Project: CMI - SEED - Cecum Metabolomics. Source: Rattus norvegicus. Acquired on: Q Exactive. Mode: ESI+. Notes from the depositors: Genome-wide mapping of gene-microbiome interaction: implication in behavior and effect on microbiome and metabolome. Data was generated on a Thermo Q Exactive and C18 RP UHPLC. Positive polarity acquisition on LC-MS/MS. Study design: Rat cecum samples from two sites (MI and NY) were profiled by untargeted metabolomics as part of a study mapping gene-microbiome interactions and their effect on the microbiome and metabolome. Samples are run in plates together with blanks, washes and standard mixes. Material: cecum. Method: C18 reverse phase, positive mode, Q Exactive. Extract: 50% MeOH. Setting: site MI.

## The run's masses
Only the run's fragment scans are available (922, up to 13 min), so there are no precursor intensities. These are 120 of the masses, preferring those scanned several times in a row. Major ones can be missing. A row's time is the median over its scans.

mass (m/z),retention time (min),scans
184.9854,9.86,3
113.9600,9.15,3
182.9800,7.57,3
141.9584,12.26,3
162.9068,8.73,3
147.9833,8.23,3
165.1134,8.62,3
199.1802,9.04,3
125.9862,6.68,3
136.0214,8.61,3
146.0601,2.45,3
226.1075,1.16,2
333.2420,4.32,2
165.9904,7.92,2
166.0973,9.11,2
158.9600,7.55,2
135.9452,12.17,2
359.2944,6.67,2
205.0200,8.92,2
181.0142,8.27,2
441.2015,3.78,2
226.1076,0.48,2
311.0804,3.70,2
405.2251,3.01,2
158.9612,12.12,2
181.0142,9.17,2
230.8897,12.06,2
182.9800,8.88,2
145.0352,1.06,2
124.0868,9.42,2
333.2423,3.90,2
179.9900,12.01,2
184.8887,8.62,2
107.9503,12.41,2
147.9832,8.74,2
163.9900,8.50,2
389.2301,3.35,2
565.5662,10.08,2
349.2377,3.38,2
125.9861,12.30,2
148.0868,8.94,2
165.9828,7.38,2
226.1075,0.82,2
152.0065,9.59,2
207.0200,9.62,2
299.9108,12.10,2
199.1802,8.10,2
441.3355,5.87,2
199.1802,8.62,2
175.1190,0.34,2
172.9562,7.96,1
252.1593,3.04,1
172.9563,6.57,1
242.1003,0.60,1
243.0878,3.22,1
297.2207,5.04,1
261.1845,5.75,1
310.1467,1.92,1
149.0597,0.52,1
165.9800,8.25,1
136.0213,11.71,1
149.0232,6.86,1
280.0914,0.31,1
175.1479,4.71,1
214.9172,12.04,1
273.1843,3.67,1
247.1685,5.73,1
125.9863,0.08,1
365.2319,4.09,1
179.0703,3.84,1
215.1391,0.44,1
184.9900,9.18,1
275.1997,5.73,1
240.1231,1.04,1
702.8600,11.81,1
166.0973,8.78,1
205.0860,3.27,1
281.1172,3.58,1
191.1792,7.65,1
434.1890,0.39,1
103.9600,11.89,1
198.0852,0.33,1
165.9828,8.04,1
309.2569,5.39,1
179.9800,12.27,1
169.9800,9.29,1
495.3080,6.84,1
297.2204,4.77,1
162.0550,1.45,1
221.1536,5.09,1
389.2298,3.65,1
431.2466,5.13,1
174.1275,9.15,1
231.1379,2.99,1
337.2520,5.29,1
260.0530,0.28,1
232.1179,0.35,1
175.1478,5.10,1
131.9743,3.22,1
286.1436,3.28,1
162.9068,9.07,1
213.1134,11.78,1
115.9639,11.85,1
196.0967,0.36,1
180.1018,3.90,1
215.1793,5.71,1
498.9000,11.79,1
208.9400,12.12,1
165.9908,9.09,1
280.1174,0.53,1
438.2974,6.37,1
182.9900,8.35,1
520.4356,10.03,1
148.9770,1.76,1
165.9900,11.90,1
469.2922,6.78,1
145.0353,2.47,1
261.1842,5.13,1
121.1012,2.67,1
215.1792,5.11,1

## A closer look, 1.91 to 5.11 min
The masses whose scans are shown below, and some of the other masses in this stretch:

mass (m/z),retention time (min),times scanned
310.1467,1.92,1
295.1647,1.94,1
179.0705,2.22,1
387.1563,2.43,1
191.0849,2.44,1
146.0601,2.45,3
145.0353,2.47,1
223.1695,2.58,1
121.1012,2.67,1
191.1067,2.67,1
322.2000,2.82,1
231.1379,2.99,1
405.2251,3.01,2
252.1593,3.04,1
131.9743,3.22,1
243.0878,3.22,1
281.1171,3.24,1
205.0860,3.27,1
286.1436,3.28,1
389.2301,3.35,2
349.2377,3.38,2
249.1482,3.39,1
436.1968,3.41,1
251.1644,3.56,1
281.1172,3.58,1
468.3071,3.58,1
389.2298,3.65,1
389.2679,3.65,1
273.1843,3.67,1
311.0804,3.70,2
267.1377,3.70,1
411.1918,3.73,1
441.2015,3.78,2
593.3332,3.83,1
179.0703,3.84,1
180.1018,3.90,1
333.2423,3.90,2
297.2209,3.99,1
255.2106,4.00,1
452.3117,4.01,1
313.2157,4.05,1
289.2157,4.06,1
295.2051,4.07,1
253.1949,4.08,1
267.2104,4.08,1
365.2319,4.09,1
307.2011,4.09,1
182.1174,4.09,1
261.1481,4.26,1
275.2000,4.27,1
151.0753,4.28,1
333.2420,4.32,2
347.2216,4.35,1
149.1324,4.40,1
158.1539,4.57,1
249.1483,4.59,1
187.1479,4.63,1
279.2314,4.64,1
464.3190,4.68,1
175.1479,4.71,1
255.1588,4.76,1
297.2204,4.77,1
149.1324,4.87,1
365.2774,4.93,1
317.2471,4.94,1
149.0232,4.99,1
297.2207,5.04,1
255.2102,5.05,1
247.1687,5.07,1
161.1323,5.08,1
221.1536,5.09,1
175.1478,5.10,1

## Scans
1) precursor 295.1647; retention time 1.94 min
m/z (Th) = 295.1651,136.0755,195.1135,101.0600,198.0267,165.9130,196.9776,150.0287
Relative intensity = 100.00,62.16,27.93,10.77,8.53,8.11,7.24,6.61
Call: Composition C15H23N2O4+; not identified further. (p = 0.99).
Annotated peaks:
295.1651 C15H23N2O4+ precursor
195.1135 C10H15N2O2+
136.0755 C8H10NO+
101.0600 C5H9O2+

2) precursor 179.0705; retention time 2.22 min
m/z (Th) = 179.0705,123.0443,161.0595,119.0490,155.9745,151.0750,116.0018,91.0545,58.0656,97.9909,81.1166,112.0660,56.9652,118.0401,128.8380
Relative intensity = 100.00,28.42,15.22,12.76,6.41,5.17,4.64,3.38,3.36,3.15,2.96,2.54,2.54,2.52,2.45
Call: Likely formula C10H10O3 ([M+H]+, ion C10H11O3+). (p = 0.90).
Chance of each structure for C10H10O3 [M+H]+:
5,6-dihydroxy-2-methyl-2,3-dihydroinden-1-one, CC1Cc2cc(O)c(O)cc2C1=O, p=17%
3-(3,4-dihydroxyphenyl)-2-methylprop-2-enal, CC(C=O)=Cc1ccc(O)c(O)c1, p=4%
6,7-dihydroxy-3,4-dihydro-2H-naphthalen-1-one, O=C1CCCc2cc(O)c(O)cc21, p=3%
other, p=76%
Annotated peaks:
179.0705 C10H11O3+ precursor
161.0595 C10H9O2+ loss of H2O
151.0750 C9H11O2+ loss of CO
123.0443 C7H7O2+ loss of C3H4O
119.0490 C8H7O+ loss of C2H4O2
91.0545 C7H7+ loss of C3H4O3

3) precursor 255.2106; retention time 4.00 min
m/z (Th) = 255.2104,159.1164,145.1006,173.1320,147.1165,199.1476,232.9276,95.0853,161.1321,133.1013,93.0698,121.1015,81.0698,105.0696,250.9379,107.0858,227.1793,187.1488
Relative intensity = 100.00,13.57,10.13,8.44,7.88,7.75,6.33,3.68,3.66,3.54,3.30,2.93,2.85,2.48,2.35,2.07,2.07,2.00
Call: Composition C19H27+; not identified further. (p = 1.00). Class: Steroids and steroid derivatives.
Annotated peaks:
255.2104 C19H27+ precursor
227.1793 C17H23+ loss of C2H4
199.1476 C15H19+ loss of C4H8
187.1488 C14H19+ loss of C5H8
173.1320 C13H17+ loss of C6H10
161.1321 C12H17+ loss of C7H10
159.1164 C12H15+ loss of C7H12
147.1165 C11H15+
145.1006 C11H13+
133.1013 C10H13+
121.1015 C9H13+
107.0858 C8H11+
105.0696 C8H9+
95.0853 C7H11+
93.0698 C7H9+
81.0698 C6H9+

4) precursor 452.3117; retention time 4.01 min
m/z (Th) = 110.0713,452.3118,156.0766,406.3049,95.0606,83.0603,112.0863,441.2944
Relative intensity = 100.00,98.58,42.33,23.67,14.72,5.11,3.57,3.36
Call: Likely formula C24H41N3O5 ([M+H]+, ion C24H42N3O5+). (p = 0.92).
Chance of each structure for C24H41N3O5 [M+H]+:
O=C(O)CCCCCCCCCCCCCCCCC(=O)NC(Cc1cnc[nH]1)C(=O)O (in silico), p=9%
O=C(CCCCCCCC1OC1CCCCCCCCO)NC(Cc1cnc[nH]1)C(=O)O (in silico), p=5%
other, p=86%
Annotated peaks:
452.3118 C24H42N3O5+ precursor
406.3049 C23H40N3O3+ loss of CH2O2
156.0766 C6H10N3O2+
110.0713 C5H8N3+
95.0606 C5H7N2+
83.0603 C4H7N2+

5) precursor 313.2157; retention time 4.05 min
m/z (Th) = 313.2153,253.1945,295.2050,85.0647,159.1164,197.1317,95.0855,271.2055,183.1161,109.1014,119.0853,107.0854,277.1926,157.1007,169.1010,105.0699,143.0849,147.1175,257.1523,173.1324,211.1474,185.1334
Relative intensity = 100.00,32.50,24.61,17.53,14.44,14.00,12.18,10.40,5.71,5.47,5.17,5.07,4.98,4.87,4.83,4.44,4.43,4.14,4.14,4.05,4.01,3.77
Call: Composition C21H29O2+; not identified further. (p = 1.00).
Annotated peaks:
313.2153 C21H29O2+ precursor
295.2050 C21H27O+ loss of H2O
271.2055 C19H27O+ loss of C2H2O
257.1523 C17H21O2+ loss of C4H8
253.1945 C19H25+ loss of C2H4O2
211.1474 C16H19+
197.1317 C15H17+
185.1334 C14H17+
183.1161 C14H15+
173.1324 C13H17+
169.1010 C13H13+
159.1164 C12H15+
157.1007 C12H13+
147.1175 C11H15+
143.0849 C11H11+
119.0853 C9H11+
109.1014 C8H13+
107.0854 C8H11+
105.0699 C8H9+
95.0855 C7H11+
85.0647 C5H9O+

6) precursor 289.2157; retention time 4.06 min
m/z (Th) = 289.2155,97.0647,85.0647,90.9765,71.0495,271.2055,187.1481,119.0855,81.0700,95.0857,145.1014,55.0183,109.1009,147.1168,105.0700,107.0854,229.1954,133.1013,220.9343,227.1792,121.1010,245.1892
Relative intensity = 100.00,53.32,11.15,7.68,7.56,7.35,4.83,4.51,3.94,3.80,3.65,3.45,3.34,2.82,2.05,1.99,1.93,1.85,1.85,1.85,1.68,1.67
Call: Composition C19H29O2+; not identified further. (p = 1.00).
Annotated peaks:
289.2155 C19H29O2+ precursor
271.2055 C19H27O+ loss of H2O
187.1481 C14H19+
147.1168 C11H15+
145.1014 C11H13+
119.0855 C9H11+
109.1009 C8H13+
97.0647 C6H9O+
95.0857 C7H11+
85.0647 C5H9O+
81.0700 C6H9+
71.0495 C4H7O+
55.0183 C3H3O+

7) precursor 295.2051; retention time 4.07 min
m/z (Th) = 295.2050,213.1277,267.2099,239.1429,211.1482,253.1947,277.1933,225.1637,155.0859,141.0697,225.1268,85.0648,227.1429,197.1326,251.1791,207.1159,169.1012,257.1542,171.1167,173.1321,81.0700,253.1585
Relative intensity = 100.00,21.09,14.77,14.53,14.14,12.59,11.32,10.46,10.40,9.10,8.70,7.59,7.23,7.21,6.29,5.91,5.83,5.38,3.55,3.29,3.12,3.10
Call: Composition C21H27O+; not identified further. (p = 0.92).
Annotated peaks:
295.2050 C21H27O+ precursor
267.2099 C20H27+ loss of CO
253.1947 C19H25+ loss of C2H2O
253.1585 C18H21O+ loss of C3H6
251.1791 C19H23+ loss of C2H4O
239.1429 C17H19O+ loss of C4H8
227.1429 C16H19O+ loss of C5H8
225.1637 C17H21+ loss of C4H6O
225.1268 C16H17O+ loss of C5H10
213.1277 C15H17O+ loss of C6H10
211.1482 C16H19+ loss of C5H8O
207.1159 C16H15+ loss of C5H12O
197.1326 C15H17+ loss of C6H10O
173.1321 C13H17+
171.1167 C13H15+
169.1012 C13H13+
155.0859 C12H11+
141.0697 C11H9+
85.0648 C5H9O+
81.0700 C6H9+

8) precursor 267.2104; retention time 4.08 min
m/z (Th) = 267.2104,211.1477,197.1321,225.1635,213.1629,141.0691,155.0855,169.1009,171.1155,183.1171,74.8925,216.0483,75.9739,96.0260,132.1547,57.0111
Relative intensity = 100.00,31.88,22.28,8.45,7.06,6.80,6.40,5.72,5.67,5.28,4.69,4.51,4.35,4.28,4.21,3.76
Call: Composition C20H27+; not identified further. (p = 1.00).
Annotated peaks:
267.2104 C20H27+ precursor
225.1635 C17H21+ loss of C3H6
213.1629 C16H21+ loss of C4H6
211.1477 C16H19+ loss of C4H8
197.1321 C15H17+ loss of C5H10
183.1171 C14H15+ loss of C6H12
169.1009 C13H13+ loss of C7H14
155.0855 C12H11+
141.0691 C11H9+

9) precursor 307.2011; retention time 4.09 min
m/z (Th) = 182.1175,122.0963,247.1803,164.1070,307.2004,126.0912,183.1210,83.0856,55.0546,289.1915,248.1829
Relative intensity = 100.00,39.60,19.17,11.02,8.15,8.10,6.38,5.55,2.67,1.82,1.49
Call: Best ion formula, uncertain: C17H27N2O3+. (p = 0.51).
Annotated peaks:
307.2004 C17H27N2O3+ precursor
247.1803 C15H23N2O+ loss of C2H4O2
182.1175 C10H16NO2+
164.1070 C10H14NO+
126.0912 C7H12NO+
122.0963 C8H12N+
83.0856 C6H11+

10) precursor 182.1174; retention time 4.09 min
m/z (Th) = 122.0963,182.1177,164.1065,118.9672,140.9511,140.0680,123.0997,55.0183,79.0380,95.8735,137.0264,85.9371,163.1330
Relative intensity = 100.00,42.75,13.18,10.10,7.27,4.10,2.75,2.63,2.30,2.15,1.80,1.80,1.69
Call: Likely formula C10H15NO2 ([M+H]+, ion C10H16NO2+). (p = 0.99).
Annotated peaks:
182.1177 C10H16NO2+ precursor
164.1065 C10H14NO+ loss of H2O
122.0963 C8H12N+ loss of C2H4O2

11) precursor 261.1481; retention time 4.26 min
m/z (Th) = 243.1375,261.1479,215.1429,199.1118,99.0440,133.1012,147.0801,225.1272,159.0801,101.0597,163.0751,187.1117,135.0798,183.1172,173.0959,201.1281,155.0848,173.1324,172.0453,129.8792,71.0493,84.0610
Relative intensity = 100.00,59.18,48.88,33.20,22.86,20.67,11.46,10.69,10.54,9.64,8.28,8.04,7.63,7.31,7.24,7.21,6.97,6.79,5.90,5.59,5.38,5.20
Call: Composition C16H21O3+; not identified further. (p = 1.00).
Annotated peaks:
261.1479 C16H21O3+ precursor
243.1375 C16H19O2+ loss of H2O
225.1272 C16H17O+ loss of 2 H2O
215.1429 C15H19O+ loss of CH2O2
201.1281 C14H17O+ loss of C2H4O2
199.1118 C14H15O+ loss of C2H6O2
187.1117 C13H15O+ loss of C3H6O2
183.1172 C14H15+ loss of C2H6O3
173.1324 C13H17+ loss of C3H4O3
173.0959 C12H13O+ loss of C4H8O2
163.0751 C10H11O2+ loss of C6H10O
159.0801 C11H11O+
155.0848 C12H11+
147.0801 C10H11O+
135.0798 C9H11O+
133.1012 C10H13+
101.0597 C5H9O2+
99.0440 C5H7O2+
71.0493 C4H7O+

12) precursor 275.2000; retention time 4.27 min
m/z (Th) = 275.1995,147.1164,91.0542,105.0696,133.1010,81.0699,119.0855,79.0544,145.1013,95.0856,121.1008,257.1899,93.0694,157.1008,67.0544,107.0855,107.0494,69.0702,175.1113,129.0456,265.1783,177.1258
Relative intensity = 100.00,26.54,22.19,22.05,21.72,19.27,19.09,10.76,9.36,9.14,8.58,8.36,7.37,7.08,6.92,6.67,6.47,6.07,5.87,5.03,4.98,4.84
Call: Composition C18H27O2+; not identified further. (p = 1.00).
Annotated peaks:
275.1995 C18H27O2+ precursor
257.1899 C18H25O+ loss of H2O
175.1113 C12H15O+
157.1008 C12H13+
147.1164 C11H15+
145.1013 C11H13+
133.1010 C10H13+
121.1008 C9H13+
119.0855 C9H11+
107.0855 C8H11+
107.0494 C7H7O+
105.0696 C8H9+
95.0856 C7H11+
93.0694 C7H9+
91.0542 C7H7+
81.0699 C6H9+
79.0544 C6H7+
69.0702 C5H9+
67.0544 C5H7+

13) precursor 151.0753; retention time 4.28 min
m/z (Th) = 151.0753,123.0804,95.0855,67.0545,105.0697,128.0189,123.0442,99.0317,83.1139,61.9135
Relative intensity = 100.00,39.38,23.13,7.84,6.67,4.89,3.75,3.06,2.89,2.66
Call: Composition C9H11O2+; not identified further. (p = 1.00).
Annotated peaks:
151.0753 C9H11O2+ precursor
123.0804 C8H11O+ loss of CO
123.0442 C7H7O2+ loss of C2H4
105.0697 C8H9+ loss of CH2O2
95.0855 C7H11+ loss of C2O2
67.0545 C5H7+ loss of C4H4O2

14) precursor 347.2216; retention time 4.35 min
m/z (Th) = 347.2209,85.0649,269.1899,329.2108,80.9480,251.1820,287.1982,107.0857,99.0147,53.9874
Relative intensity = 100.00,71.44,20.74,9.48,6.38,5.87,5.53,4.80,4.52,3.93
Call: Likely formula C21H30O4 ([M+H]+, ion C21H31O4+). (p = 0.95).
Chance of each structure for C21H30O4 [M+H]+:
CC(=O)C1CCC2C3=CC(=O)C4CC(O)C(O)CC4(C)C3CCC12C, p=6%
CC(=O)C1CCC2C3C(=O)C=C4CC(O)CCC4(C)C3C(O)CC12C, p=6%
6beta,11alpha-Dihydroxyprogesterone, CC(=O)C1CCC2C3CC(O)C4=CC(=O)CCC4(C)C3C(O)CC12C, p=6%
CC(=O)C1CCC2C3CC(O)C4=CC(=O)CCC4(C)C3(O)CCC12C, p=6%
CC(=O)C1CCC2C3CC(O)C4=CC(=O)CC(O)C4(C)C3CCC12C, p=3%
other, p=73%
Annotated peaks:
347.2209 C21H31O4+ precursor
329.2108 C21H29O3+ loss of H2O
269.1899 C19H25O+ loss of C2H6O3
107.0857 C8H11+
85.0649 C5H9O+

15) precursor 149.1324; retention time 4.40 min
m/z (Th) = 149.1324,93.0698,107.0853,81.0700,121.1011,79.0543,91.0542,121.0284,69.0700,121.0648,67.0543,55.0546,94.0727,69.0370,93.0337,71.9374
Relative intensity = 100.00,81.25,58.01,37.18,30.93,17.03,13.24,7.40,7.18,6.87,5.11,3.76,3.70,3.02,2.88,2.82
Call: Composition C11H17+; not identified further. (p = 1.00).
Annotated peaks:
149.1324 C11H17+ precursor
121.1011 C9H13+ loss of C2H4
107.0853 C8H11+ loss of C3H6
93.0698 C7H9+ loss of C4H8
91.0542 C7H7+ loss of C4H10
81.0700 C6H9+ loss of C5H8
79.0543 C6H7+ loss of C5H10
69.0700 C5H9+ loss of C6H8
67.0543 C5H7+ loss of C6H10
55.0546 C4H7+ loss of C7H10

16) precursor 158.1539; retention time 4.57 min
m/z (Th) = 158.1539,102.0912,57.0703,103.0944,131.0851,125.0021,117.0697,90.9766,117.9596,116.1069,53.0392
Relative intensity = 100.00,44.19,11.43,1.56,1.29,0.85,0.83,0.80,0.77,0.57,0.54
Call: Likely formula C9H19NO ([M+H]+, ion C9H20NO+). (p = 0.98).
Annotated peaks:
158.1539 C9H20NO+ precursor
102.0912 C5H12NO+ loss of C4H8
57.0703 C4H9+

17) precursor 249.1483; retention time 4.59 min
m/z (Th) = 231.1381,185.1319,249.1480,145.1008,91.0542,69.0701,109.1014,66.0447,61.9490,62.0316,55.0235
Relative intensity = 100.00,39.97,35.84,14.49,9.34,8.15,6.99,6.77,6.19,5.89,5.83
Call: Likely formula C15H20O3 ([M+H]+, ion C15H21O3+). (p = 1.00). Class: Prenol lipids.
Annotated peaks:
249.1480 C15H21O3+ precursor
231.1381 C15H19O2+ loss of H2O
185.1319 C14H17+ loss of CH2O2 + H2O
145.1008 C11H13+
109.1014 C8H13+
91.0542 C7H7+
69.0701 C5H9+

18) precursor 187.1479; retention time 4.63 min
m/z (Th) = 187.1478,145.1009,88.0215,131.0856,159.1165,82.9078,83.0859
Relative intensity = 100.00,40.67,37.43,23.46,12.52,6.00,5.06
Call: Composition C14H19+; not identified further. (p = 1.00).
Annotated peaks:
187.1478 C14H19+ precursor
159.1165 C12H15+ loss of C2H4
145.1009 C11H13+ loss of C3H6
131.0856 C10H11+ loss of C4H8
83.0859 C6H11+

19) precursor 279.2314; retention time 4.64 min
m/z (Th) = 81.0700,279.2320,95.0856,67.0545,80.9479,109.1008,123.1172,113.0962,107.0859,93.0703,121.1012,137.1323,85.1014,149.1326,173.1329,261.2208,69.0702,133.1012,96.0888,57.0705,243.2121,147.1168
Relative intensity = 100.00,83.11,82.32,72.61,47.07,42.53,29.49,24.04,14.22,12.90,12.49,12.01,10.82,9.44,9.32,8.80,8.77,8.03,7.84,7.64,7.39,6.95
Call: Composition C18H31O2+; not identified further. (p = 1.00).
Annotated peaks:
279.2320 C18H31O2+ precursor
261.2208 C18H29O+ loss of H2O
149.1326 C11H17+
147.1168 C11H15+
137.1323 C10H17+
133.1012 C10H13+
123.1172 C9H15+
121.1012 C9H13+
113.0962 C7H13O+
109.1008 C8H13+
107.0859 C8H11+
95.0856 C7H11+
93.0703 C7H9+
85.1014 C6H13+
81.0700 C6H9+
69.0702 C5H9+
67.0545 C5H7+
57.0705 C4H9+

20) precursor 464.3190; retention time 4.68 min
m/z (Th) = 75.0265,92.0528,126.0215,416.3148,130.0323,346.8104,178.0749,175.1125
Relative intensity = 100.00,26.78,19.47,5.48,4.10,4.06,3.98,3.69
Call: Likely formula C27H45NO3S ([M+H]+, ion C27H46NO3S+). (p = 0.81).
Chance of each structure for C27H45NO3S [M+H]+:
CSCCNC(=O)CCC(C)C1CCC2C3C(=O)CC4CC(O)CCC4(C)C3CCC12C (in silico), p=17%
other, p=83%
Annotated peaks:
416.3148 C26H42NO3+ loss of CH4S
130.0323 C5H8NOS+
126.0215 C2H8NO3S+
92.0528 C3H10NS+
75.0265 C3H7S+

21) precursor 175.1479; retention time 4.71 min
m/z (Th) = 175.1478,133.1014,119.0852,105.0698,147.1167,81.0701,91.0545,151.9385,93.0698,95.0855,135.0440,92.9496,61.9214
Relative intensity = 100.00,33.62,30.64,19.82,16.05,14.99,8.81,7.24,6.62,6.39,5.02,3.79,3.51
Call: Composition C13H19+; not identified further. (p = 1.00).
Annotated peaks:
175.1478 C13H19+ precursor
147.1167 C11H15+ loss of C2H4
133.1014 C10H13+ loss of C3H6
119.0852 C9H11+ loss of C4H8
105.0698 C8H9+ loss of C5H10
95.0855 C7H11+ loss of C6H8
93.0698 C7H9+ loss of C6H10
91.0545 C7H7+ loss of C6H12
81.0701 C6H9+ loss of C7H10

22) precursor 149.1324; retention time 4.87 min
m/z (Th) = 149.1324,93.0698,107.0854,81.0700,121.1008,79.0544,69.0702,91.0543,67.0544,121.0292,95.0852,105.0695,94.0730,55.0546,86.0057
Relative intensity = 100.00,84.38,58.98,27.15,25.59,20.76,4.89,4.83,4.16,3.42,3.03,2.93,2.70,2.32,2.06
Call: Composition C11H17+; not identified further. (p = 1.00).
Annotated peaks:
149.1324 C11H17+ precursor
121.1008 C9H13+ loss of C2H4
107.0854 C8H11+ loss of C3H6
93.0698 C7H9+ loss of C4H8
91.0543 C7H7+ loss of C4H10
81.0700 C6H9+ loss of C5H8
79.0544 C6H7+ loss of C5H10
69.0702 C5H9+ loss of C6H8
67.0544 C5H7+ loss of C6H10

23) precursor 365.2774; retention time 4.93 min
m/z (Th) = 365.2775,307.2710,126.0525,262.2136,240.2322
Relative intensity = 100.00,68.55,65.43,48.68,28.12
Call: [M+Na]+ of C19H38N2O3: Lauramidopropyl betaine, CCCCCCCCCCCC(=O)NCCC[N+](C)(C)CC(=O)[O-], or an isomer much like it. (p = 0.94).
Annotated peaks:
365.2775 C19H38N2NaO3+ precursor
307.2710 C17H36N2NaO+ loss of C2H2O2
262.2136 C15H29NNaO+
240.2322 C15H30NO+
126.0525 C4H9NNaO2+

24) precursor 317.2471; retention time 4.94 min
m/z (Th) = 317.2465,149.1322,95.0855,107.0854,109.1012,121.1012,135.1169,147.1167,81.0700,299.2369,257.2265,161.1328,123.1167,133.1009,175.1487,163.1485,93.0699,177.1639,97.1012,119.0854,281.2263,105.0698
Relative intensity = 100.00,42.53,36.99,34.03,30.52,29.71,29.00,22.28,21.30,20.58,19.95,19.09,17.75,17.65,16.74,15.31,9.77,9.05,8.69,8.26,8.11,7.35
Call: Composition C21H33O2+; not identified further. (p = 1.00).
Annotated peaks:
317.2465 C21H33O2+ precursor
299.2369 C21H31O+ loss of H2O
281.2263 C21H29+ loss of 2 H2O
257.2265 C19H29+ loss of C2H4O2
177.1639 C13H21+
175.1487 C13H19+
163.1485 C12H19+
161.1328 C12H17+
149.1322 C11H17+
147.1167 C11H15+
135.1169 C10H15+
133.1009 C10H13+
123.1167 C9H15+
121.1012 C9H13+
119.0854 C9H11+
109.1012 C8H13+
107.0854 C8H11+
105.0698 C8H9+
97.1012 C7H13+
95.0855 C7H11+
93.0699 C7H9+
81.0700 C6H9+

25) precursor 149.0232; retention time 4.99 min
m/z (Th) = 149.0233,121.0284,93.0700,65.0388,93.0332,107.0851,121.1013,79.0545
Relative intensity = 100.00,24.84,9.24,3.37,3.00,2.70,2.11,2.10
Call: Composition C8H5O3+; not identified further. (p = 1.00).
Annotated peaks:
149.0233 C8H5O3+ precursor
121.0284 C7H5O2+ loss of CO
93.0332 C6H5O+ loss of C2O2
65.0388 C5H5+ loss of C3O3

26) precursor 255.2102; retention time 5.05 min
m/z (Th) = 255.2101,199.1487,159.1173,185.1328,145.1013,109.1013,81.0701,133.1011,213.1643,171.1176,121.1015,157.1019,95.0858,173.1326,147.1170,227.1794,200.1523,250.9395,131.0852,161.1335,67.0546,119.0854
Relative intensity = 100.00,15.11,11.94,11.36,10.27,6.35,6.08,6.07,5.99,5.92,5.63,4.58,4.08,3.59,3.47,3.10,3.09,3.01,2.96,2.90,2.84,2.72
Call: Composition C19H27+; not identified further. (p = 1.00).
Annotated peaks:
255.2101 C19H27+ precursor
227.1794 C17H23+ loss of C2H4
213.1643 C16H21+ loss of C3H6
199.1487 C15H19+ loss of C4H8
185.1328 C14H17+ loss of C5H10
173.1326 C13H17+ loss of C6H10
171.1176 C13H15+ loss of C6H12
159.1173 C12H15+ loss of C7H12
157.1019 C12H13+ loss of C7H14
147.1170 C11H15+
145.1013 C11H13+
133.1011 C10H13+
131.0852 C10H11+
121.1015 C9H13+
119.0854 C9H11+
109.1013 C8H13+
95.0858 C7H11+
81.0701 C6H9+
67.0546 C5H7+

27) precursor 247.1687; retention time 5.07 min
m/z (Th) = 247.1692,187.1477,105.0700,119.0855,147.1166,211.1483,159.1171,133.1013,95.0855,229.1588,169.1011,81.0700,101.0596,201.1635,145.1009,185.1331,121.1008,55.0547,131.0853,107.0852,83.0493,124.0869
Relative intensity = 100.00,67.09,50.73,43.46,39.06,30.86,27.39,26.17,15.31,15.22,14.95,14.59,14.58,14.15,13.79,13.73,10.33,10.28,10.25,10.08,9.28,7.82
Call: Composition C16H23O2+; not identified further. (p = 1.00).
Annotated peaks:
247.1692 C16H23O2+ precursor
229.1588 C16H21O+ loss of H2O
211.1483 C16H19+ loss of 2 H2O
201.1635 C15H21+ loss of CH2O2
187.1477 C14H19+ loss of C2H4O2
185.1331 C14H17+ loss of C2H6O2
169.1011 C13H13+
159.1171 C12H15+ loss of C4H8O2
147.1166 C11H15+
145.1009 C11H13+
133.1013 C10H13+
131.0853 C10H11+
121.1008 C9H13+
119.0855 C9H11+
107.0852 C8H11+
105.0700 C8H9+
101.0596 C5H9O2+
95.0855 C7H11+
83.0493 C5H7O+
81.0700 C6H9+
55.0547 C4H7+

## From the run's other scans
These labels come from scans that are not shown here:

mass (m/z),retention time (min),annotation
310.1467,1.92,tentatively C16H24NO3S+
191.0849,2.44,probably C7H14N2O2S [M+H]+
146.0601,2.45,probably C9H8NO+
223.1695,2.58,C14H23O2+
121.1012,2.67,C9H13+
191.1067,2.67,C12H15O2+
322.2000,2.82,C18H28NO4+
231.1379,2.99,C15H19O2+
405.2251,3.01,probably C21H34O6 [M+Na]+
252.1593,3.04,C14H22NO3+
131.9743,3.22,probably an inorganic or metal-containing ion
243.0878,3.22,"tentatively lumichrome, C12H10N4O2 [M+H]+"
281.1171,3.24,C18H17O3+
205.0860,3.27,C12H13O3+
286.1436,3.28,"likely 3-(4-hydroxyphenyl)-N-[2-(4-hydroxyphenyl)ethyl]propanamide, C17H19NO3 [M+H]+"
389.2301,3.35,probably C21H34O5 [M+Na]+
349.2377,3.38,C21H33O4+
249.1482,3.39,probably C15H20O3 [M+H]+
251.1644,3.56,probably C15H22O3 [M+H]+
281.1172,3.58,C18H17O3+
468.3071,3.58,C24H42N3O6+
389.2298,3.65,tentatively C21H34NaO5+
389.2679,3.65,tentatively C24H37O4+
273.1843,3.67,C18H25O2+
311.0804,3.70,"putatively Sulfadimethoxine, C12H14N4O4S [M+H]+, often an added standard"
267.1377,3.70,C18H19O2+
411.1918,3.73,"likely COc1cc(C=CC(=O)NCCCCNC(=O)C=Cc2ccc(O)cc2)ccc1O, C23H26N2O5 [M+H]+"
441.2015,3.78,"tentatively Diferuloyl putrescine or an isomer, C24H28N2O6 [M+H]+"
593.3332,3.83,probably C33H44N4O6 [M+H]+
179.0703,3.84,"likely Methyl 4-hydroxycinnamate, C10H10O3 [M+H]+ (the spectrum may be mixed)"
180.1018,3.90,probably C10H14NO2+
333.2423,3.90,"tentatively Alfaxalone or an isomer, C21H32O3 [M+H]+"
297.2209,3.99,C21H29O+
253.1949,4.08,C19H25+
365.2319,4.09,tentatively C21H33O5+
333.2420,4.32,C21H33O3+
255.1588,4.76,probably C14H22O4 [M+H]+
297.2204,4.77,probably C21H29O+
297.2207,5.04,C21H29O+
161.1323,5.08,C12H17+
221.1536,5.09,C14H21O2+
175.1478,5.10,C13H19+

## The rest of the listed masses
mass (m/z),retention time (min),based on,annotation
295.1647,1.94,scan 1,C15H23N2O4+
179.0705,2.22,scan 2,probably C10H10O3 [M+H]+
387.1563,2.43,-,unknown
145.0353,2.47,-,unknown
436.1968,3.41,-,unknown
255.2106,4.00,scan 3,C19H27+
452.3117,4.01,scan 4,probably C24H41N3O5 [M+H]+
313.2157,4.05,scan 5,C21H29O2+
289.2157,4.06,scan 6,C19H29O2+
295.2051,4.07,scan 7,C21H27O+
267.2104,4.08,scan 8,C20H27+
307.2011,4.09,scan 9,tentatively C17H27N2O3+
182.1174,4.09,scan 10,probably C10H15NO2 [M+H]+
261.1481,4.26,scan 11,C16H21O3+
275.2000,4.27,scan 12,C18H27O2+
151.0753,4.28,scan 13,C9H11O2+
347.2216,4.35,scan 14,probably C21H30O4 [M+H]+
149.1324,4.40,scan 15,C11H17+
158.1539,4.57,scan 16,probably C9H19NO [M+H]+
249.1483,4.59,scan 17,probably C15H20O3 [M+H]+
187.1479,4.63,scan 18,C14H19+
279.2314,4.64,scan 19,C18H31O2+
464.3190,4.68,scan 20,probably C27H45NO3S [M+H]+
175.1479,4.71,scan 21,C13H19+
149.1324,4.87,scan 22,C11H17+
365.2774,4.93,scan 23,"Lauramidopropyl betaine or an isomer, C19H38N2O3 [M+Na]+, usually a lab contaminant"
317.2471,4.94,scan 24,C21H33O2+
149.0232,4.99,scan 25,C8H5O3+
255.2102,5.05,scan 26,C19H27+
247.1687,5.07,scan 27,C16H23O2+